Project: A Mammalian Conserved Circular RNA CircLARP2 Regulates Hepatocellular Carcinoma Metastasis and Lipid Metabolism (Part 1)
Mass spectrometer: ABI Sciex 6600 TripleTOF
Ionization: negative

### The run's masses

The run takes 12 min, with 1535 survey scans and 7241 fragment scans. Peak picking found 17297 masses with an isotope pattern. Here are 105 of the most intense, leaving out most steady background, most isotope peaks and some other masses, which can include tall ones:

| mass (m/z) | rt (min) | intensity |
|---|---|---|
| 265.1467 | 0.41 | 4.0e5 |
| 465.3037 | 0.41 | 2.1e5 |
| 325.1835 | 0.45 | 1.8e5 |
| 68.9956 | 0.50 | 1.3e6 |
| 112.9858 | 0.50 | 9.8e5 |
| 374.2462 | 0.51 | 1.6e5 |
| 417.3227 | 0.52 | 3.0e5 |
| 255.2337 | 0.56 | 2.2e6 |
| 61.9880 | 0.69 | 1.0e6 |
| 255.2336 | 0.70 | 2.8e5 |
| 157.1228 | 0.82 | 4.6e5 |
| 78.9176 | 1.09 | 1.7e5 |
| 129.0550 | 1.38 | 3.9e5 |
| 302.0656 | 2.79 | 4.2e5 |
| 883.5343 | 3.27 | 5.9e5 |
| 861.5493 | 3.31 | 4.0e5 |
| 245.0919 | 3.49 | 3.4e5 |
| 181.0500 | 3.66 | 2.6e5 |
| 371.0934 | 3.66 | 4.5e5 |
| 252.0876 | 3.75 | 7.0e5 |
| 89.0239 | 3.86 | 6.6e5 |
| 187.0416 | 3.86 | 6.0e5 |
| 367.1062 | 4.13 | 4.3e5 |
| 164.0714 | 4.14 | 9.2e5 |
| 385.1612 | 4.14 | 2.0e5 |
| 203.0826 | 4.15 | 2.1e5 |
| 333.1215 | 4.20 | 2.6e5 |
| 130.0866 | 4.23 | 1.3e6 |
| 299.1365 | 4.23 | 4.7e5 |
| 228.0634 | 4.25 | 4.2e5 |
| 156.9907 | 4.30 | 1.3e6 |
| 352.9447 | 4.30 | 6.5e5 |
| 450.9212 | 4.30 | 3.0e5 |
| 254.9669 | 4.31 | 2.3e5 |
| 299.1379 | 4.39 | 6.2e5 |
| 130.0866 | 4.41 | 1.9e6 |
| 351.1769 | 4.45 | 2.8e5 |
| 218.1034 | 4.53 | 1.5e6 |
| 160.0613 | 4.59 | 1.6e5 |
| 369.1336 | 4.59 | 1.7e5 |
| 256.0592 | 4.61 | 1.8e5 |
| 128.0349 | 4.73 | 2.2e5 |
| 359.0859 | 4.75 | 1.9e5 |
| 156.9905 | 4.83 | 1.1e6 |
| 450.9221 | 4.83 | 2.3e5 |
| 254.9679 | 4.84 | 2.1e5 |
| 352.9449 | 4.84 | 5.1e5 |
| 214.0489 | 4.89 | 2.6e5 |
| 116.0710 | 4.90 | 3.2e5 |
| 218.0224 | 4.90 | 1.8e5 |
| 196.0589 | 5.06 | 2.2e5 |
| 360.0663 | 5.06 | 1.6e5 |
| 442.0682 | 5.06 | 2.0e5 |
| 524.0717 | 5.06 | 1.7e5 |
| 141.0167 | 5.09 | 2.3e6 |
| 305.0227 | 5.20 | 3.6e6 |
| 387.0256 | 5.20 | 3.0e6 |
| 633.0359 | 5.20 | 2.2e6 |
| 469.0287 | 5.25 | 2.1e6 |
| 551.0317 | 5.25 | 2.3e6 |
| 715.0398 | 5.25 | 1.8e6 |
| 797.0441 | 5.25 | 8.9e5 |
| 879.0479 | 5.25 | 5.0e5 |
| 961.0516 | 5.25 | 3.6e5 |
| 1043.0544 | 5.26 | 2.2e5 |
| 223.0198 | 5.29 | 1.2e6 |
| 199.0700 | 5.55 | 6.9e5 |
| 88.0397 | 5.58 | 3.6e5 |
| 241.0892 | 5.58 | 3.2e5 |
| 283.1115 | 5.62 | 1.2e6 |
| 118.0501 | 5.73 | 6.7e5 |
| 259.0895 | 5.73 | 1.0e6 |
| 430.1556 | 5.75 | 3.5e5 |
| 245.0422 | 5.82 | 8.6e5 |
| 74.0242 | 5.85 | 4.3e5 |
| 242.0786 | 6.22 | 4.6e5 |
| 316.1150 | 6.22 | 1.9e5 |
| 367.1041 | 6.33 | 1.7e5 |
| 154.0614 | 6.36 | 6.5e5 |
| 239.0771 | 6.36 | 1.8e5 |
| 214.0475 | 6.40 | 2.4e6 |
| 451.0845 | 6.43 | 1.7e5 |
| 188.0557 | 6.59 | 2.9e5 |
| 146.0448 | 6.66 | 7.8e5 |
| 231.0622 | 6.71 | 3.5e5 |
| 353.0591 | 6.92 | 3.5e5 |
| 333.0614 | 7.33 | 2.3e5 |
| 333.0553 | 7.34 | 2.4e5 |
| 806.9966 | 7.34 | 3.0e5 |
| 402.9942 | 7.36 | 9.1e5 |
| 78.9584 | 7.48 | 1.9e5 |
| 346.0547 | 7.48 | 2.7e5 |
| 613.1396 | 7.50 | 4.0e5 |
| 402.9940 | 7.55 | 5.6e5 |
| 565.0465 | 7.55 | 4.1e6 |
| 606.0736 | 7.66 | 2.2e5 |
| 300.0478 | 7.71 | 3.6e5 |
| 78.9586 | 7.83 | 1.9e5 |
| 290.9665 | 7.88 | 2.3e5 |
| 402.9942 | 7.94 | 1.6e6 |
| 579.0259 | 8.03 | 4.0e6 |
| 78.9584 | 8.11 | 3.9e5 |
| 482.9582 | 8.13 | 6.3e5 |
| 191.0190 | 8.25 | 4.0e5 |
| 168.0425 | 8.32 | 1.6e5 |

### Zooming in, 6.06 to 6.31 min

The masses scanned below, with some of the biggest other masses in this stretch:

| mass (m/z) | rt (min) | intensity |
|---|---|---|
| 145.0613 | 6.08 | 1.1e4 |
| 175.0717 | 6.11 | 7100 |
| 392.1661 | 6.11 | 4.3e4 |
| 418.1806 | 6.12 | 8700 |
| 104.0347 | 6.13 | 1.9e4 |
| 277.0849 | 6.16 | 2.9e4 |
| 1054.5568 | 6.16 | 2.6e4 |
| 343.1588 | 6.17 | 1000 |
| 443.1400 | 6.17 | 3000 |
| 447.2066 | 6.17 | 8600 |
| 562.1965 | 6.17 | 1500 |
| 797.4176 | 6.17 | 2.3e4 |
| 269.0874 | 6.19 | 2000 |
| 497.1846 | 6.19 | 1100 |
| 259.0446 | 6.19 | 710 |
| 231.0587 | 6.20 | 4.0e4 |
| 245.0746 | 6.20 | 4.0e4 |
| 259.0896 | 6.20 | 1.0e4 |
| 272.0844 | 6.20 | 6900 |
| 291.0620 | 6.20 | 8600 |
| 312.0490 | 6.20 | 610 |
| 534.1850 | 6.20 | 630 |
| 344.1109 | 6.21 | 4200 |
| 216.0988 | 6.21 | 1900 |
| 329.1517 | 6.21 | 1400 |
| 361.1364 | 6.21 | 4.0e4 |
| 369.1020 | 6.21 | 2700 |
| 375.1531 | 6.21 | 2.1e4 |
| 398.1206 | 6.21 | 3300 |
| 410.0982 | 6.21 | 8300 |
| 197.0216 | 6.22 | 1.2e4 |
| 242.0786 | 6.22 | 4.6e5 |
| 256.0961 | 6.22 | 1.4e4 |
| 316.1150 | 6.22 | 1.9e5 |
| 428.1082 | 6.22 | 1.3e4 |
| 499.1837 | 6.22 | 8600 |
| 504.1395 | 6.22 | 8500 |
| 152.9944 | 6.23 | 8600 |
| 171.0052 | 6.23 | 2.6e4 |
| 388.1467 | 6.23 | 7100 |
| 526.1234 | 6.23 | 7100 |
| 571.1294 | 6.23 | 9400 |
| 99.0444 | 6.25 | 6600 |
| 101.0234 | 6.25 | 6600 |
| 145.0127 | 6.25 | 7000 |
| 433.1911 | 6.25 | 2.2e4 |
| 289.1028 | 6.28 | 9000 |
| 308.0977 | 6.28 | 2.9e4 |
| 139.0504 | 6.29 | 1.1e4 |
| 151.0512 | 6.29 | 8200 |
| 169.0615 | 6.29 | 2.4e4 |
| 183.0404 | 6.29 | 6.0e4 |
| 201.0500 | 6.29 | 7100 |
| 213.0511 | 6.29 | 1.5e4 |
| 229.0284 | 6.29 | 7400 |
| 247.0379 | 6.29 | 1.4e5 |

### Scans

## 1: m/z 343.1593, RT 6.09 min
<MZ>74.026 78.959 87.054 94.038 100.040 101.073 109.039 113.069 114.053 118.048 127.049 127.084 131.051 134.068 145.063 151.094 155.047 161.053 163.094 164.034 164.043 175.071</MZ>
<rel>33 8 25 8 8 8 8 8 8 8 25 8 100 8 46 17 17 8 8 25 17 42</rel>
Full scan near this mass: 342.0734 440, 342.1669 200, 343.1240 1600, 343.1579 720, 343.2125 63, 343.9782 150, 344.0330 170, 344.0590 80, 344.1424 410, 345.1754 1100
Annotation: By mass alone: 101.073 C4H9N2O-, 100.040 C4H6NO2-, 74.026 C2H4NO2-. Possible markers: 74.026 (glycinate). The spectrum may be mixed.

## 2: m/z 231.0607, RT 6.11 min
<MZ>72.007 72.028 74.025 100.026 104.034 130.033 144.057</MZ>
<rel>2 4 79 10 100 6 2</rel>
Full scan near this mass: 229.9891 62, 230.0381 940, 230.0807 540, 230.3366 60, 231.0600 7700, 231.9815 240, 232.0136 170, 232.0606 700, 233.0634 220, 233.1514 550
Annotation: By mass alone: 104.034 C3H6NO3-, 74.025 C2H4NO2-. Possible markers: 74.025 (glycinate). Formula candidates: C8H11N2O6-, score 0.17.

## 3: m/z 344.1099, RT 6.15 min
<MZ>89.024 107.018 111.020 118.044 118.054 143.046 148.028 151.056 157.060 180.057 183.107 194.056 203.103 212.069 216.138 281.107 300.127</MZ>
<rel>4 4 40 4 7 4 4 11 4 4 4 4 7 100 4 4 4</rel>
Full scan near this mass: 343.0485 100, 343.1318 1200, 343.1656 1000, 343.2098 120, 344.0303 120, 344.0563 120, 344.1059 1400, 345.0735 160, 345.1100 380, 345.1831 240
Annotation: Ion formula probably C13H18N3O8-. Confidence 0.71.
Peak assignments: 111.020 = C4H3N2O2-; 151.056 = C12H7-; 203.103 = C8H15N2O4-

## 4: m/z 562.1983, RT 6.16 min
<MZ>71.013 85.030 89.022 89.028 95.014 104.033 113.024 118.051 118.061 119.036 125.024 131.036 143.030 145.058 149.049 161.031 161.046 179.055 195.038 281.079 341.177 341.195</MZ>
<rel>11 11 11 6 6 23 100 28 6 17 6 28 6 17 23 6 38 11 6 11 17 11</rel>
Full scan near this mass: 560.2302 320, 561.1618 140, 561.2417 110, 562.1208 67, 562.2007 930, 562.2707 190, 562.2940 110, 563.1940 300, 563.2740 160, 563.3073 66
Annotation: By mass alone: 118.051 C4H8NO3-, 113.024 C5H5O3-, 95.014 C5H3O2-, 85.030 C4H5O2-, 71.013 C3H3O2-. Possible markers: 113.024 (hexuronic acid or hexose fragment).

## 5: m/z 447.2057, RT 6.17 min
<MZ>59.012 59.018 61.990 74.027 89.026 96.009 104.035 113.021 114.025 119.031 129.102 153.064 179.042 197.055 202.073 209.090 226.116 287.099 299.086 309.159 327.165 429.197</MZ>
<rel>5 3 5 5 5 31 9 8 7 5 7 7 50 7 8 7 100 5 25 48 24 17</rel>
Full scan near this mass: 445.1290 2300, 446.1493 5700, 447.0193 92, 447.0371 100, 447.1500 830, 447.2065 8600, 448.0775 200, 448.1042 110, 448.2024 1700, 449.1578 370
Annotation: Losses from the precursor: H2O to 429.197. By mass alone: 104.035 C3H6NO3-, 96.009 C4H2NO2-.

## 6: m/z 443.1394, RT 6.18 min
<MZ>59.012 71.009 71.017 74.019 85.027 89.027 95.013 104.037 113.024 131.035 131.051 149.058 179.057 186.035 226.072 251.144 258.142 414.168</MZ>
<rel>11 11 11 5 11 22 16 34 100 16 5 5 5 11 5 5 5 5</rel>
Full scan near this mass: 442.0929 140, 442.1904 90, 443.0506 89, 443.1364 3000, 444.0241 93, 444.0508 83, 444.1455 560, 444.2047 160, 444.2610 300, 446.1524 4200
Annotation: Ion formula probably C16H27O14-. A better scan would help confirm this. Confidence 0.84.
Peak assignments: 95.013 = C5H3O2-; 113.024 = C5H5O3-; 131.035 = C5H7O4-; 131.051 = C9H7O-; 179.057 = C6H11O6-
Ranked candidates for C16H28O14 [M-H]-: OCC1OC(O)C(O)C(OC2OCC(O)C(OC3OCC(O)C(O)C3O)C2O)C1O: 0.12; OCC1OC(O)C(OC2OCC(O)C(O)C2O)C(O)C1OC1OCC(O)C(O)C1O: 0.06; not listed: 0.82

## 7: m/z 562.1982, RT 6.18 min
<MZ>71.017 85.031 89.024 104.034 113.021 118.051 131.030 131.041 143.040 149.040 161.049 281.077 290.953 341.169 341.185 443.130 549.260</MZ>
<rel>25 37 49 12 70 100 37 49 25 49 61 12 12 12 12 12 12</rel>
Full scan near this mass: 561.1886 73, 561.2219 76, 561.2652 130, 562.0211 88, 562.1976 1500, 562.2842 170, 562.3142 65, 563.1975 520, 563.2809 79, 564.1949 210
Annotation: By mass alone: 118.051 C4H8NO3-, 104.034 C3H6NO3-, 89.024 C3H5O3-. Possible markers: 89.024 (lactate).

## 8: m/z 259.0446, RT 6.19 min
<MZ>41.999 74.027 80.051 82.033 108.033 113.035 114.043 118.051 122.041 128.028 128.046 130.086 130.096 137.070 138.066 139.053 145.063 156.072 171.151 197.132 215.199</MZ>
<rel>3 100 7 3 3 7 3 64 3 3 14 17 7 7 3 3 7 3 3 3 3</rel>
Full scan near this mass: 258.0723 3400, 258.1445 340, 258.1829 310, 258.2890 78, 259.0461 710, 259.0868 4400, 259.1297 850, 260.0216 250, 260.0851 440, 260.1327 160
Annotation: By mass alone: 113.035 C4H5N2O2-, 80.051 C5H6N-. The spectrum may be mixed.

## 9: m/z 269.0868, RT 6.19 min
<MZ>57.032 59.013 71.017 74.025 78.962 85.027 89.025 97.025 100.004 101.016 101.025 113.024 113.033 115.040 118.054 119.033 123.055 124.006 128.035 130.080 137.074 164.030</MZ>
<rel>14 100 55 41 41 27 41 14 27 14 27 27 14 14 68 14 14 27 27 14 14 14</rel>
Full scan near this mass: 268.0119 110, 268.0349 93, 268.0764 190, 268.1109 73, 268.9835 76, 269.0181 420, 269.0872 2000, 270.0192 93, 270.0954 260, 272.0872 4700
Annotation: Ion formula C9H17O9-; adduct and structure open. A better scan would help confirm this. Much of the strong signal is not assigned to this ion.

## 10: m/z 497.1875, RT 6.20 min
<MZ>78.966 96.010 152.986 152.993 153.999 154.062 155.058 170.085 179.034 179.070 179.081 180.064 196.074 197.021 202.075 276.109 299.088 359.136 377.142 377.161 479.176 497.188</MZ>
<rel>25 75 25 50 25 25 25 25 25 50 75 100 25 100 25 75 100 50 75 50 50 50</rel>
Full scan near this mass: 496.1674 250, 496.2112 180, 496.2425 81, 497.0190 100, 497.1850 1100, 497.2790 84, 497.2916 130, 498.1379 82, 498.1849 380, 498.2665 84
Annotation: Losses from the precursor: H2O to 479.176. By mass alone: 96.010 C4H2NO2-. Formula candidates: C21H29N4O10-, score 0.23; C23H34N2O6PS-, score 0.20.

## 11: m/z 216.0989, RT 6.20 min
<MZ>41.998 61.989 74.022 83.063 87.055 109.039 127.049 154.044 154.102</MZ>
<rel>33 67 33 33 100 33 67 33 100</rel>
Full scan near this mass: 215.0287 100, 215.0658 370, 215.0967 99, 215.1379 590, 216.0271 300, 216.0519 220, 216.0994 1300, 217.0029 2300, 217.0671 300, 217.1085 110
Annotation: Ion formula C8H14N3O4-; adduct and structure open.

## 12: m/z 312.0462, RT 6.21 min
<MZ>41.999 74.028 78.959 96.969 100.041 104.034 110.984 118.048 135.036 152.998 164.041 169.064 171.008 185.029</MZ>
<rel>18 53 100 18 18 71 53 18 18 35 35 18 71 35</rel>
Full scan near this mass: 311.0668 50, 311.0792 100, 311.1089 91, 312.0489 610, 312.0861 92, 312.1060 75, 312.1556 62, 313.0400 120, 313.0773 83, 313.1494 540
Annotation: Formula candidates: C13H15NO4PS-, score 0.53; C9H15NO9P-, score 0.13. If right, neutral C13H16NO4PS, [M-H]-. If C13H15NO4PS-: peaks explained: 110.984 CH4O4P-, 96.969 H2O4P-, 78.959 O3P-, 41.999 CNO-.

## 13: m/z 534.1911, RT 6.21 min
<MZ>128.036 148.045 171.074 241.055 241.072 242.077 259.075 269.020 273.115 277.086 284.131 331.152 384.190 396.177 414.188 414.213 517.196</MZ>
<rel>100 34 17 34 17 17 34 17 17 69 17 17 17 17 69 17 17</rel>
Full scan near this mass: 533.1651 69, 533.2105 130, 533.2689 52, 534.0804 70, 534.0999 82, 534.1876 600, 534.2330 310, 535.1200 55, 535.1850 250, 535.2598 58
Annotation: Formula only (level 4): C23H27F2N7O6, [M-H]-.
Peak assignments: 241.055 = C9H7F2N4O2-; 414.213 = C22H26F2N5O-

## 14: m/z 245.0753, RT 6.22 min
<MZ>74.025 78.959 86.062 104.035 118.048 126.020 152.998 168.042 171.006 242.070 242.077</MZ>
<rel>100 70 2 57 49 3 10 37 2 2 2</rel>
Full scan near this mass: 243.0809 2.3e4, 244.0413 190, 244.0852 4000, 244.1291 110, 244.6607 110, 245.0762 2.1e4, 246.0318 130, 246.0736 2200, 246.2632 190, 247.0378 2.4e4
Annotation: Ion formula probably C7H12F3N2O4-. This ion alone may not settle the call. Confidence 0.77.
Peak assignments: 74.025 = C2H4NO2-; 104.035 = C3H6NO3-; 118.048 = C5H6F2N-

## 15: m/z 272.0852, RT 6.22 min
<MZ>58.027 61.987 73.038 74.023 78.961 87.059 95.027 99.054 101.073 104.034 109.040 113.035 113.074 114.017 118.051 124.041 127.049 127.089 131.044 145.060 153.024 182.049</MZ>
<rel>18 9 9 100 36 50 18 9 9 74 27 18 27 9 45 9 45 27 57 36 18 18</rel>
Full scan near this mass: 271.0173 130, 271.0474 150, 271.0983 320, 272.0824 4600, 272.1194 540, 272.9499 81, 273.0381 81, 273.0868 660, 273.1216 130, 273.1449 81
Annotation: By mass alone: 118.051 C4H8NO3-, 113.035 C4H5N2O2-, 109.040 C5H5N2O-, 104.034 C3H6NO3-, 101.073 C4H9N2O-, 74.023 C2H4NO2-. Possible markers: 74.023 (glycinate).

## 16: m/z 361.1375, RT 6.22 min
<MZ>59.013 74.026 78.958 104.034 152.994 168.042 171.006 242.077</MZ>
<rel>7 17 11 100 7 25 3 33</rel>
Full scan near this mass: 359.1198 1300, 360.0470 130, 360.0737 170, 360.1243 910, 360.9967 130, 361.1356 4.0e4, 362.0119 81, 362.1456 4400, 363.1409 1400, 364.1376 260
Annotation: By mass alone: 104.034 C3H6NO3-, 74.026 C2H4NO2-, 59.013 C2H3O2-. Possible markers: 74.026 (glycinate).

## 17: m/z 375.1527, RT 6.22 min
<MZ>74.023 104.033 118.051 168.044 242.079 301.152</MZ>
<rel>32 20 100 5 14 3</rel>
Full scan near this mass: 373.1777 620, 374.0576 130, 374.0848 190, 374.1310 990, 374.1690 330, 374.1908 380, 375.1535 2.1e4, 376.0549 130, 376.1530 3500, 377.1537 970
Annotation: By mass alone: 118.051 C4H8NO3-, 74.023 C2H4NO2-. Possible markers: 74.023 (glycinate). Formula candidates: C14H23N4O8-, score 0.22.

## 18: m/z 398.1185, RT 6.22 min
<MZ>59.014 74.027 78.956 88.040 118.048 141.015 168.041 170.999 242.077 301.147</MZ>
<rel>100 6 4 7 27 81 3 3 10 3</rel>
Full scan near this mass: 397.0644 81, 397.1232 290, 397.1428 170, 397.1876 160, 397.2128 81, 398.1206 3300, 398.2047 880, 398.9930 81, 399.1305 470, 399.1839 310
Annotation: By mass alone: 88.040 C3H6NO2-, 59.014 C2H3O2-.

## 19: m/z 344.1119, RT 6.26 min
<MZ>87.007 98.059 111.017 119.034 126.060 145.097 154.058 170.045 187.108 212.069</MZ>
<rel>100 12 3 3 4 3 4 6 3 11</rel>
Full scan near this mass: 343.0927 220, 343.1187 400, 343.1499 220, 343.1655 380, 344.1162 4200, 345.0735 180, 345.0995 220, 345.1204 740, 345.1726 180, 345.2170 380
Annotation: Ion formula probably C13H18N3O8-. A better scan would help confirm this. Confidence 0.62.
Peak assignments: 170.045 = C7H8NO4-

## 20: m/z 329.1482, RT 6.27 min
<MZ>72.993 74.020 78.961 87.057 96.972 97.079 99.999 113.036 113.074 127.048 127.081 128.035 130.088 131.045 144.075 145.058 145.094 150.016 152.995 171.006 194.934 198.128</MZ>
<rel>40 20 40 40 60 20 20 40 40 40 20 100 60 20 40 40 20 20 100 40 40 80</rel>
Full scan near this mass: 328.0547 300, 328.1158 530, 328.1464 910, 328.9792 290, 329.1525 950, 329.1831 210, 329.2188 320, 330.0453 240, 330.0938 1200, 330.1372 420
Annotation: By mass alone: 128.035 C5H6NO3-, 87.057 C3H7N2O-, 72.993 C2HO3-.

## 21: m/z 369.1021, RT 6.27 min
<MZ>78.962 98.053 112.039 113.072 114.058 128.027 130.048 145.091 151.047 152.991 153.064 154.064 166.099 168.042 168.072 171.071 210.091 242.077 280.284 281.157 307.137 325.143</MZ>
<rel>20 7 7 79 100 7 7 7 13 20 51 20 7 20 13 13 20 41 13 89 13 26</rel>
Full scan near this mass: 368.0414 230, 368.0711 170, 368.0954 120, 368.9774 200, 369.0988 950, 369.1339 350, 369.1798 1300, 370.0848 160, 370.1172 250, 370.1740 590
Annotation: By mass alone: 113.072 C5H9N2O-. The spectrum may be mixed.

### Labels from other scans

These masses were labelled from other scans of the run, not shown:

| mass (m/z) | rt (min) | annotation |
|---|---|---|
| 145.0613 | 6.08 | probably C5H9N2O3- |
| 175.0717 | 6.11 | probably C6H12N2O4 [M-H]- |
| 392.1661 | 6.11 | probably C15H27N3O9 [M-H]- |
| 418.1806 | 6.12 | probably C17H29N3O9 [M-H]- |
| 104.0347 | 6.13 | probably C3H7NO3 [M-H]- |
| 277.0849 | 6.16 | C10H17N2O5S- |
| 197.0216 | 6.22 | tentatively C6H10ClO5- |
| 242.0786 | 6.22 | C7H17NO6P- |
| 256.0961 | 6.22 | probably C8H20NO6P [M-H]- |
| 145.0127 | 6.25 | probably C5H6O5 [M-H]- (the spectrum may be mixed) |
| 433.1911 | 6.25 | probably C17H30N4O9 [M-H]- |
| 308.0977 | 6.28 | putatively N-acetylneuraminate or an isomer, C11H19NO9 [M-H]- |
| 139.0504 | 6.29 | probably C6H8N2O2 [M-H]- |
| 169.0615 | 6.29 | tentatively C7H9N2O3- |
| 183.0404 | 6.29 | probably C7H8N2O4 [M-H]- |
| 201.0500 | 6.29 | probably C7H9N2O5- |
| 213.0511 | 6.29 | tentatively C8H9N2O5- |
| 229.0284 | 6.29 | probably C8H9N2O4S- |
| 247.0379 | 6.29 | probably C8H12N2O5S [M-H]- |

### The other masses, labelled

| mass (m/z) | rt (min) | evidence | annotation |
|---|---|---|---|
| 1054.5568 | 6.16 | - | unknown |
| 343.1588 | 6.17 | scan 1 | unknown |
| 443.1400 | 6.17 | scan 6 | tentatively C16H27O14- |
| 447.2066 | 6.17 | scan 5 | unknown |
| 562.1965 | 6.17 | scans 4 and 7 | unknown |
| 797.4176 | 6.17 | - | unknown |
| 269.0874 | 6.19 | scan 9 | probably C9H17O9- (the spectrum may be mixed) |
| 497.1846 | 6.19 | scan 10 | unknown |
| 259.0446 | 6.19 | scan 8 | unknown |
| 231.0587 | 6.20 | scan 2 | unknown |
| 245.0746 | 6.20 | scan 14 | tentatively C7H12F3N2O4- |
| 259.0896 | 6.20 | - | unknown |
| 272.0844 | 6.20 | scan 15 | unknown |
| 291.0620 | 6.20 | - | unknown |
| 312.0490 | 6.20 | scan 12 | unknown |
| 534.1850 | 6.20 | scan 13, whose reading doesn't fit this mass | unknown |
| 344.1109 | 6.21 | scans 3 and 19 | tentatively C13H18N3O8- |
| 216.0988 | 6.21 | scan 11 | probably C8H14N3O4- |
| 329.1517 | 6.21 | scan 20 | unknown |
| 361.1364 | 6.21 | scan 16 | unknown |
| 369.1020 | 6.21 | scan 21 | unknown |
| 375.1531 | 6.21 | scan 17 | unknown |
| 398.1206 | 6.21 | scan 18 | unknown |
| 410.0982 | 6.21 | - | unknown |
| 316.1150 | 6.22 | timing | probably [M+CH3COO]- of the molecule that gives 256.0961 (C8H20NO6P) |
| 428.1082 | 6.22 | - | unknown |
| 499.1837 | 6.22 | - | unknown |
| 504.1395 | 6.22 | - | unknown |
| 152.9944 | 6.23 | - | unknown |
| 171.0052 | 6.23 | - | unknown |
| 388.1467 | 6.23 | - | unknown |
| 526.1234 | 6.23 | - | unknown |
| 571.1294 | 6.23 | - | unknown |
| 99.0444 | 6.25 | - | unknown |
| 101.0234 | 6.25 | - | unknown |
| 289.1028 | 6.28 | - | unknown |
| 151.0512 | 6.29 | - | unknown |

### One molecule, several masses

- At 6.22 min, 2 masses probably come from one molecule, C8H20NO6P: 256.0961 [M-H]- and 316.1150 [M+CH3COO]-.